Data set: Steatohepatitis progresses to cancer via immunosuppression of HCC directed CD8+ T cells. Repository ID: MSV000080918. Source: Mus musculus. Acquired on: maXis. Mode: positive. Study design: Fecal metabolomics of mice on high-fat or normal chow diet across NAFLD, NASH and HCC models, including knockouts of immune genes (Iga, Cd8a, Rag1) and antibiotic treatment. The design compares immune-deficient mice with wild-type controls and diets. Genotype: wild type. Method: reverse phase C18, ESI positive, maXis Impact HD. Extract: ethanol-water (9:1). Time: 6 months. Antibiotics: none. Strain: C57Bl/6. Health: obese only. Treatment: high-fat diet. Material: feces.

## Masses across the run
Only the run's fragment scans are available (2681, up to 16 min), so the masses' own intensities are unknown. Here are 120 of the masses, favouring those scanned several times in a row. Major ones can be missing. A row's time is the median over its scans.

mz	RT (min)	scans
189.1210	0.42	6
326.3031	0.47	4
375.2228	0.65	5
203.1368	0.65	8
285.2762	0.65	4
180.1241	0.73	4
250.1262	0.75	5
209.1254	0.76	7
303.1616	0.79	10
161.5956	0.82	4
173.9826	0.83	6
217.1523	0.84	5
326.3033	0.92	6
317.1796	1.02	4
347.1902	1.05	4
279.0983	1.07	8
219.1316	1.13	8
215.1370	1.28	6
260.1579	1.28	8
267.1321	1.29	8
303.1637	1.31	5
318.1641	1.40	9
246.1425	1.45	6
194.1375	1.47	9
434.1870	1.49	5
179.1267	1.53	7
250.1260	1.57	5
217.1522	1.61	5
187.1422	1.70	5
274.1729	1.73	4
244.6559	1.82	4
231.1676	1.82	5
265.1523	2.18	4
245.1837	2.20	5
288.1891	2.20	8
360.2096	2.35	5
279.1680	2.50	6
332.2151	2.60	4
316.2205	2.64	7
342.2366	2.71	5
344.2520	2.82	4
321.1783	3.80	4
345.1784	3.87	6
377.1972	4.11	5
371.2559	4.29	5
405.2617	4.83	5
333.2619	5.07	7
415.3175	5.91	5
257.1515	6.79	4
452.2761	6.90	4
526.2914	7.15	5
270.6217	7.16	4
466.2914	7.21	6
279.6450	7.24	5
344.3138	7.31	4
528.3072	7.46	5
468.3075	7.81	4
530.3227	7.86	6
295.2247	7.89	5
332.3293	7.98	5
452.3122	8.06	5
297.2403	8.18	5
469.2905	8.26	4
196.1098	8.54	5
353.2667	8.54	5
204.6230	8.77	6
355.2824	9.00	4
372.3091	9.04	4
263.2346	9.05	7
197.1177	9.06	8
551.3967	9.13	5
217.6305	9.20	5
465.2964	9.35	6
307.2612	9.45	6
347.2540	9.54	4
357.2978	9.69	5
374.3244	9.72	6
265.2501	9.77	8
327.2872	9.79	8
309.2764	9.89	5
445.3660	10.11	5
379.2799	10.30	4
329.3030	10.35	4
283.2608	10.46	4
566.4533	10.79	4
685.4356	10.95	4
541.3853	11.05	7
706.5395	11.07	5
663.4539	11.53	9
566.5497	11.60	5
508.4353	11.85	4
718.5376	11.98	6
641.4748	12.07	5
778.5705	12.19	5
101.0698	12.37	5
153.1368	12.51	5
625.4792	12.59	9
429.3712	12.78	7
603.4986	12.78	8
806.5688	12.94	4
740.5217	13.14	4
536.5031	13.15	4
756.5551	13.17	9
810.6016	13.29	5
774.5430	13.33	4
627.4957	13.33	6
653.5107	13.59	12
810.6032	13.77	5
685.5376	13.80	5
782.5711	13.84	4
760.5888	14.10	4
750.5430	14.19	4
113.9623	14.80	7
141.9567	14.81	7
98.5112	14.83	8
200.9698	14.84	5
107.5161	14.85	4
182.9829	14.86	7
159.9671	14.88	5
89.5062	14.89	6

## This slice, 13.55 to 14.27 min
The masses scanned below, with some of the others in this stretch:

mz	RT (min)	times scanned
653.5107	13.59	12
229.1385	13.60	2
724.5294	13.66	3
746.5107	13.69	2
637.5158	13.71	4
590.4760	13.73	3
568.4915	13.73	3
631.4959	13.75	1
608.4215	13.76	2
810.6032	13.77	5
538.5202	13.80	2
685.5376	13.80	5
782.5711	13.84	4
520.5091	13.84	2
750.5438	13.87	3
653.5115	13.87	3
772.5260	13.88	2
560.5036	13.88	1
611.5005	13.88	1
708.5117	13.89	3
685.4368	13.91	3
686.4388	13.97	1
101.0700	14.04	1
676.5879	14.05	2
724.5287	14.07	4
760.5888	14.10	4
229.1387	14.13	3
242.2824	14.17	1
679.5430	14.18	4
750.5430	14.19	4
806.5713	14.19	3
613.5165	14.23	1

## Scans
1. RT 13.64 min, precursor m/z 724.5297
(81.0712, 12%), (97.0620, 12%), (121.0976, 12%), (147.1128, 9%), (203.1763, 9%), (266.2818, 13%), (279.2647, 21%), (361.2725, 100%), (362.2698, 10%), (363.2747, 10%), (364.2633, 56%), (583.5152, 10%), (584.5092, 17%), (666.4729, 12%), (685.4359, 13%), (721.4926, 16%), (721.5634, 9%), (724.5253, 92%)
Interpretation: Likely the lipid PE O-36:5 (C41H74NO7P, [M+H]+). Confidence 0.74.
Peak assignments:
724.5253 = precursor
666.4729 = C38H69NO6P+
584.5092 = C35H71NO3P+
583.5152 = C36H72O3P+
279.2647 = C19H35O+
266.2818 = C18H36N+
203.1763 = C15H23+

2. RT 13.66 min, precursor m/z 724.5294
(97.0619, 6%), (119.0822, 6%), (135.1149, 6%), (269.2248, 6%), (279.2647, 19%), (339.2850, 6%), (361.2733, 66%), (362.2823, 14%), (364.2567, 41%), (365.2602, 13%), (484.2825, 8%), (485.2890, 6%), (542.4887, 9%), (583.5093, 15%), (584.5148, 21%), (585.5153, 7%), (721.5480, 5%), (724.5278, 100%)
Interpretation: Likely the lipid PE O-36:5 (C41H74NO7P, [M+H]+). Confidence 0.74.
Peak assignments:
724.5278 = precursor
542.4887 = C36H64NO2+
362.2823 = C26H36N+
339.2850 = C21H39O3+
279.2647 = C19H35O+
269.2248 = C20H29+
135.1149 = C10H15+

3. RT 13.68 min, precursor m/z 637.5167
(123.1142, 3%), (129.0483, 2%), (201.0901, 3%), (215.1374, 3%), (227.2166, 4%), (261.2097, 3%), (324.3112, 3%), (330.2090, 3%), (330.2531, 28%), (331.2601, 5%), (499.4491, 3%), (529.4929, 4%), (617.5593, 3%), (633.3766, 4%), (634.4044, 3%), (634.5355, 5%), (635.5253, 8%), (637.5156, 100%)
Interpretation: Best ion formula, uncertain: C40H70NaO4+. This ion alone may not settle the call. Confidence 0.79.
Peak assignments:
637.5156 = precursor
499.4491 = C34H59O2+
215.1374 = C13H20NaO+
201.0901 = C13H13O2+

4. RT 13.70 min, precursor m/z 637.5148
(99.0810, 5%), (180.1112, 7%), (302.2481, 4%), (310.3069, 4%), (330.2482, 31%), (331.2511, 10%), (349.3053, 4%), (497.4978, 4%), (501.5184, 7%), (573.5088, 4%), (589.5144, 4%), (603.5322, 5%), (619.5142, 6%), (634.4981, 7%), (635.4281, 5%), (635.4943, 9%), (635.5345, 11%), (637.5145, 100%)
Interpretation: Best ion formula, uncertain: C40H70NaO4+. This ion alone may not settle the call.

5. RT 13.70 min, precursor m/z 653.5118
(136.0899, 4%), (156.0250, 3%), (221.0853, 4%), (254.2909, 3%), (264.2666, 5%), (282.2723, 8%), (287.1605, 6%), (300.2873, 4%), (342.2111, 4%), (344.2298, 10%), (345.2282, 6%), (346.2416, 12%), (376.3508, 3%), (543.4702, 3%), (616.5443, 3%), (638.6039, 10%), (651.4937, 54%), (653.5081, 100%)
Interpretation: Best ion formula, uncertain: C40H70NaO5+. This ion alone may not settle the call.

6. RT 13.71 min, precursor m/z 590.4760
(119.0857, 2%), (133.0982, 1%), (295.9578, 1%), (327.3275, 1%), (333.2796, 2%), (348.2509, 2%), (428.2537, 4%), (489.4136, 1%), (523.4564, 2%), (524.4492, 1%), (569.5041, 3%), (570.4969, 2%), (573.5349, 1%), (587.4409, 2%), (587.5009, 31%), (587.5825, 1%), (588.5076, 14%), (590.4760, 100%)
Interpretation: Composition C34H65NNaO5+; not identified further. This ion alone may not settle the call.

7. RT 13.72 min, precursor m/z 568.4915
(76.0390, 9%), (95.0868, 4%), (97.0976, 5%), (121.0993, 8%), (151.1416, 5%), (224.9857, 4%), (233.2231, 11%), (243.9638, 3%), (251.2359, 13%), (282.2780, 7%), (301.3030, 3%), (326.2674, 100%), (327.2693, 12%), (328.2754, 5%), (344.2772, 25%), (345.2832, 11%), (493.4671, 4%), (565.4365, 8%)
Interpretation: Tentatively CC(C)CCCCCCCCCCCC(=O)OC(CCCCCCCCCCCC(C)C)CC(=O)NCC(=O)O or a related isomer (C34H65NO5, [M+H]+). Confidence 0.54. Class: Carboxylic acids and derivatives.
Peak assignments:
344.2772 = C19H38NO4+
326.2674 = C19H36NO3+
282.2780 = C18H36NO+
251.2359 = C17H31O+
233.2231 = C17H29+
121.0993 = C9H13+
76.0390 = C2H6NO2+

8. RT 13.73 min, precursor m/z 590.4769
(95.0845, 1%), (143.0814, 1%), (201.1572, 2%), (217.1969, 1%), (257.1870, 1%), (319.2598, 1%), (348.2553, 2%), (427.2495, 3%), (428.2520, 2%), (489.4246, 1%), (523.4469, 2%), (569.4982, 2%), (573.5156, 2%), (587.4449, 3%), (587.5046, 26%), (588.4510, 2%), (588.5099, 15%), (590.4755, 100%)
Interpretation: Appears at about the same time as scan 7, and together they fit one molecule, C34H65NO5, as [M+H]+ there and [M+Na]+ here. The ion is then C34H65NNaO5+.

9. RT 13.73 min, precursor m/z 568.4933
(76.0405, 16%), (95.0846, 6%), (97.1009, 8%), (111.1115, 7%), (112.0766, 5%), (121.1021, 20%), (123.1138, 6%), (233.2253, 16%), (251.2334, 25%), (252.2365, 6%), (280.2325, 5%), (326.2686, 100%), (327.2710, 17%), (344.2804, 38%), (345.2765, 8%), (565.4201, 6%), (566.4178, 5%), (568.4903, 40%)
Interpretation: Likely formula C34H65NO5 ([M+H]+, ion C34H66NO5+). A better scan would help confirm this. Confidence 0.71.
Ranked candidates for C34H65NO5 [M+H]+:
CC(C)CCCCCCCCCCCC(=O)OC(CCCCCCCCCCCC(C)C)CC(=O)NCC(=O)O (7%)
NAGly 15:0/17:0, CCCCCCCCCCCCCCC(=O)OC(CCCCCCCC)CCCCCCCC(=O)NCC(=O)O (6%)
CCCCCCCCCCCCCCC(CC(=O)NCC(=O)O)OC(=O)CCCCCCCCCCCC(C)C (6%)
2-(8-hexadecanoyloxyhexadecanoylamino)acetic acid, CCCCCCCCCCCCCCCC(=O)OC(CCCCCCCC)CCCCCCC(=O)NCC(=O)O (5%)
2-(7-docosanoyloxydecanoylamino)acetic acid, CCCCCCCCCCCCCCCCCCCCCC(=O)OC(CCC)CCCCCC(=O)NCC(=O)O (4%)
none of these (72%)
Peak assignments:
568.4903 = precursor
326.2686 = C19H36NO3+
251.2334 = C17H31O+
233.2253 = C17H29+
97.1009 = C7H13+
95.0846 = C7H11+

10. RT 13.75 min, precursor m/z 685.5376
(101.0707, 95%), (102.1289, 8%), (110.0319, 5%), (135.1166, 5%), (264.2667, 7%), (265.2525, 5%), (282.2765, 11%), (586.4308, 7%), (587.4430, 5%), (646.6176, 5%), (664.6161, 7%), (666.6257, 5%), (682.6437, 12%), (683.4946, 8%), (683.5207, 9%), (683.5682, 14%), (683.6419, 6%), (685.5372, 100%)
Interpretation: Fragments with one fitting formula: 135.1166 C10H15+, 101.0707 C4H9N2O+. No confident formula. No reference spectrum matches.

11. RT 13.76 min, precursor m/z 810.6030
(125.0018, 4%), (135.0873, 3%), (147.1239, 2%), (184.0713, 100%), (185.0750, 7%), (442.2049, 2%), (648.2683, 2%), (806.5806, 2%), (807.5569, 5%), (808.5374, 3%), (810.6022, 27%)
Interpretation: Likely formula C46H84NO8P ([M+H]+, ion C46H85NO8P+). Confidence 0.93. Class: Glycerophospholipids.
Peak assignments:
810.6022 = precursor
184.0713 = C5H15NO4P+

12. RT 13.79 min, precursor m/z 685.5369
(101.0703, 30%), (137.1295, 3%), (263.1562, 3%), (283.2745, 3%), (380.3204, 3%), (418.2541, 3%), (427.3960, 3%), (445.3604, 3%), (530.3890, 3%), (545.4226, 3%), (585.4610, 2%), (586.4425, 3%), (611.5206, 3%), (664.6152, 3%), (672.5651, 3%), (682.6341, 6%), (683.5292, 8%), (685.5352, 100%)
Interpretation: Fragments with one fitting formula: 101.0703 C4H9N2O+. No confident formula. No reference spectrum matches.

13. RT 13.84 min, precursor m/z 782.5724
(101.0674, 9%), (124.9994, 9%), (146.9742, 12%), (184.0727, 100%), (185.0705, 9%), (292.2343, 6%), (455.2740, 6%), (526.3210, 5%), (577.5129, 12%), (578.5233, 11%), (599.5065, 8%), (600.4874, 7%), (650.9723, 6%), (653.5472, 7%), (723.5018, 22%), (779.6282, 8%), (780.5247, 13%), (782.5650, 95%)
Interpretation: Likely the lipid PC 36:4 (C44H80NO8P, [M+H]+). A better scan would help confirm this. Confidence 0.81.
Peak assignments:
782.5650 = precursor
577.5129 = C37H69O4+
526.3210 = C28H49NO6P+
455.2740 = C21H44O8P+
124.9994 = C2H6O4P+

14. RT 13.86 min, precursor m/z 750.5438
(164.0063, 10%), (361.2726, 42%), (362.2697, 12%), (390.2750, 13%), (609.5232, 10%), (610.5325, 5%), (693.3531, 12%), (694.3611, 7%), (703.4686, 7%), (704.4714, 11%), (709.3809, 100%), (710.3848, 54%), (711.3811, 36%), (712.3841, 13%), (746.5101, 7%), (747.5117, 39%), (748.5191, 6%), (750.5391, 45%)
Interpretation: Composition C43H77NO7P+; not identified further. A better scan would help confirm this. Some main peaks are unassigned, so the spectrum may be mixed.

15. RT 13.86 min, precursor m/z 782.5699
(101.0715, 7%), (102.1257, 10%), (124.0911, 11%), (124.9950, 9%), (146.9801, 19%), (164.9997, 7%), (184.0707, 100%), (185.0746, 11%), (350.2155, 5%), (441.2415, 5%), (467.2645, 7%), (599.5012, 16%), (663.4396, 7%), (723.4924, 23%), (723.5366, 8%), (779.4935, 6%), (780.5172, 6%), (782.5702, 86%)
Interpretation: Likely the lipid PC 36:4 (C44H80NO8P, [M+H]+). A better scan would help confirm this. Confidence 0.82.
Peak assignments:
782.5702 = precursor
723.4924 = C41H72O8P+
599.5012 = C39H67O4+
184.0707 = C5H15NO4P+
102.1257 = C6H16N+

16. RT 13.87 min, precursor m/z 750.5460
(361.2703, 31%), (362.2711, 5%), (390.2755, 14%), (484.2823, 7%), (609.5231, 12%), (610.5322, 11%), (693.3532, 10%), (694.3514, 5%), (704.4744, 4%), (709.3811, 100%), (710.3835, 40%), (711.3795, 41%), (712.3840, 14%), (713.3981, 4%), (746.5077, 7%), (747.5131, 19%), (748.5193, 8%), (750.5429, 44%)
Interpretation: Composition C43H77NO7P+; not identified further. Some main peaks are unassigned, so the spectrum may be mixed.

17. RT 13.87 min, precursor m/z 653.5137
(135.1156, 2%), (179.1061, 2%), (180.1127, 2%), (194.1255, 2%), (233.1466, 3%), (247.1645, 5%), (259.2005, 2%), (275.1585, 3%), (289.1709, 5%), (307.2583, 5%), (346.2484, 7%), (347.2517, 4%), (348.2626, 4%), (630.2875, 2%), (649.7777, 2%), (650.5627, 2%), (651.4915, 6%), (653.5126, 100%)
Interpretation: Fragments with one fitting formula: 135.1156 C10H15+. No confident formula. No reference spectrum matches.

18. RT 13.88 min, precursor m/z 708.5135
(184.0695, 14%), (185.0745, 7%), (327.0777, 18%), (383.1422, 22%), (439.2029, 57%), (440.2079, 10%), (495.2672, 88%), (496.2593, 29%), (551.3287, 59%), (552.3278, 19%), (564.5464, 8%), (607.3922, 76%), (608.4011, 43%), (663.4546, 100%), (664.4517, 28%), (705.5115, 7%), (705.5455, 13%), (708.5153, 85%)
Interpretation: Mass differences fit C2H7N to 663.4546. Tentative formulas, best first: C37H75NO9P+, score 0.46. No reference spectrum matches.

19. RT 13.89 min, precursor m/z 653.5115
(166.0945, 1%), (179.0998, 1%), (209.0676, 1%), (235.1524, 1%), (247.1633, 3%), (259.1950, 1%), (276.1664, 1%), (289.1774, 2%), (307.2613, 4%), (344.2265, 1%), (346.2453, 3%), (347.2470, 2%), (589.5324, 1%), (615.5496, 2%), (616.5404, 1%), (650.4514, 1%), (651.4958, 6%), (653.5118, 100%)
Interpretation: Best ion formula, uncertain: C40H70NaO5+. This ion alone may not settle the call.

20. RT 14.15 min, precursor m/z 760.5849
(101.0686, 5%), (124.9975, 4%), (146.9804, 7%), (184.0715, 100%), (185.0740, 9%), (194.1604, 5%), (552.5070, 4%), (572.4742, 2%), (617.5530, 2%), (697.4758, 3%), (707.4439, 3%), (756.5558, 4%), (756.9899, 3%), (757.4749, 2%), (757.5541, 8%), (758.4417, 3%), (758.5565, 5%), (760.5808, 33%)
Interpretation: Lipid PC 34:1 (C42H82NO8P, [M+H]+); chains and positions are not fixed. Confidence 0.93.
Peak assignments:
760.5808 = precursor
184.0715 = C5H15NO4P+
124.9975 = C2H6O4P+

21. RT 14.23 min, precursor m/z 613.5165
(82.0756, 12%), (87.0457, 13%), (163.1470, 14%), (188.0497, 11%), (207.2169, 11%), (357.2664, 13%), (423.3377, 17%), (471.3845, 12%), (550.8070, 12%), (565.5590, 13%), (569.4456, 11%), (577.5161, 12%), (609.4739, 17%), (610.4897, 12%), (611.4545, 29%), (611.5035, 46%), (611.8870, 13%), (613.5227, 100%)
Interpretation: Fragments with one fitting formula: 163.1470 C12H19+. No confident formula. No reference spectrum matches.

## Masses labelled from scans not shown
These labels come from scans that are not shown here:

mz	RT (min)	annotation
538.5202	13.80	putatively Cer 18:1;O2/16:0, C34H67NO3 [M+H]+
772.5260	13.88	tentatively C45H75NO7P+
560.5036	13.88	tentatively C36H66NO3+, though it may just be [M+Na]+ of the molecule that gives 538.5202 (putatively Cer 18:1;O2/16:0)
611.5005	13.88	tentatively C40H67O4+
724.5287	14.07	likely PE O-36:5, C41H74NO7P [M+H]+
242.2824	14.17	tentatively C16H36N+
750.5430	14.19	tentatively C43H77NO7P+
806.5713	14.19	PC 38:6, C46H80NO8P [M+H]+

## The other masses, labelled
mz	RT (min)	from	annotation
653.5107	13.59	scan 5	tentatively C40H70NaO5+
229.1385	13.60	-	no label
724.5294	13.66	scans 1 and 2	likely PE O-36:5, C41H74NO7P [M+H]+
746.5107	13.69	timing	probably [M+Na]+ of the molecule that gives 724.5294 (likely PE O-36:5)
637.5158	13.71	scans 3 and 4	tentatively C40H70NaO4+
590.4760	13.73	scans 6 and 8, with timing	probably [M+Na]+ of the molecule that gives 568.4915 (C34H65NO5)
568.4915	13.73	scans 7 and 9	tentatively CC(C)CCCCCCCCCCCC(=O)OC(CCCCCCCCCCCC(C)C)CC(=O)NCC(=O)O or an isomer, C34H65NO5 [M+H]+
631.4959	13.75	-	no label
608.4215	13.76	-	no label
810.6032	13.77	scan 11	probably C46H84NO8P [M+H]+
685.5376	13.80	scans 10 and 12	no label
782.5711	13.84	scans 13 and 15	likely PC 36:4, C44H80NO8P [M+H]+
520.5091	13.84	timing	probably [M+H-H2O]+ of the molecule that gives 538.5202 (putatively Cer 18:1;O2/16:0)
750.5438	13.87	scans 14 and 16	probably C43H77NO7P+ (the spectrum may be mixed)
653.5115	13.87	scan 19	tentatively C40H70NaO5+
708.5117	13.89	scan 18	no label
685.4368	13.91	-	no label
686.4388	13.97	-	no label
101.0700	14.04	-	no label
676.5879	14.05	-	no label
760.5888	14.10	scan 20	PC 34:1, C42H82NO8P [M+H]+
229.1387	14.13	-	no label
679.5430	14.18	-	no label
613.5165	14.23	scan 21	no label

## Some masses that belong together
- At 13.66 min, 2 masses probably come from one molecule, likely PE O-36:5 (C41H74NO7P): 724.5294 [M+H]+ and 746.5107 [M+Na]+.
- At 13.73 min, 2 masses probably come from one molecule, tentatively CC(C)CCCCCCCCCCCC(=O)OC(CCCCCCCCCCCC(C)C)CC(=O)NCC(=O)O or an isomer (C34H65NO5): 568.4915 [M+H]+ and 590.4760 [M+Na]+.
- At 13.80 min, 2 masses probably come from one molecule, putatively Cer 18:1;O2/16:0 (C34H67NO3): 538.5202 [M+H]+ and 520.5091 [M+H-H2O]+.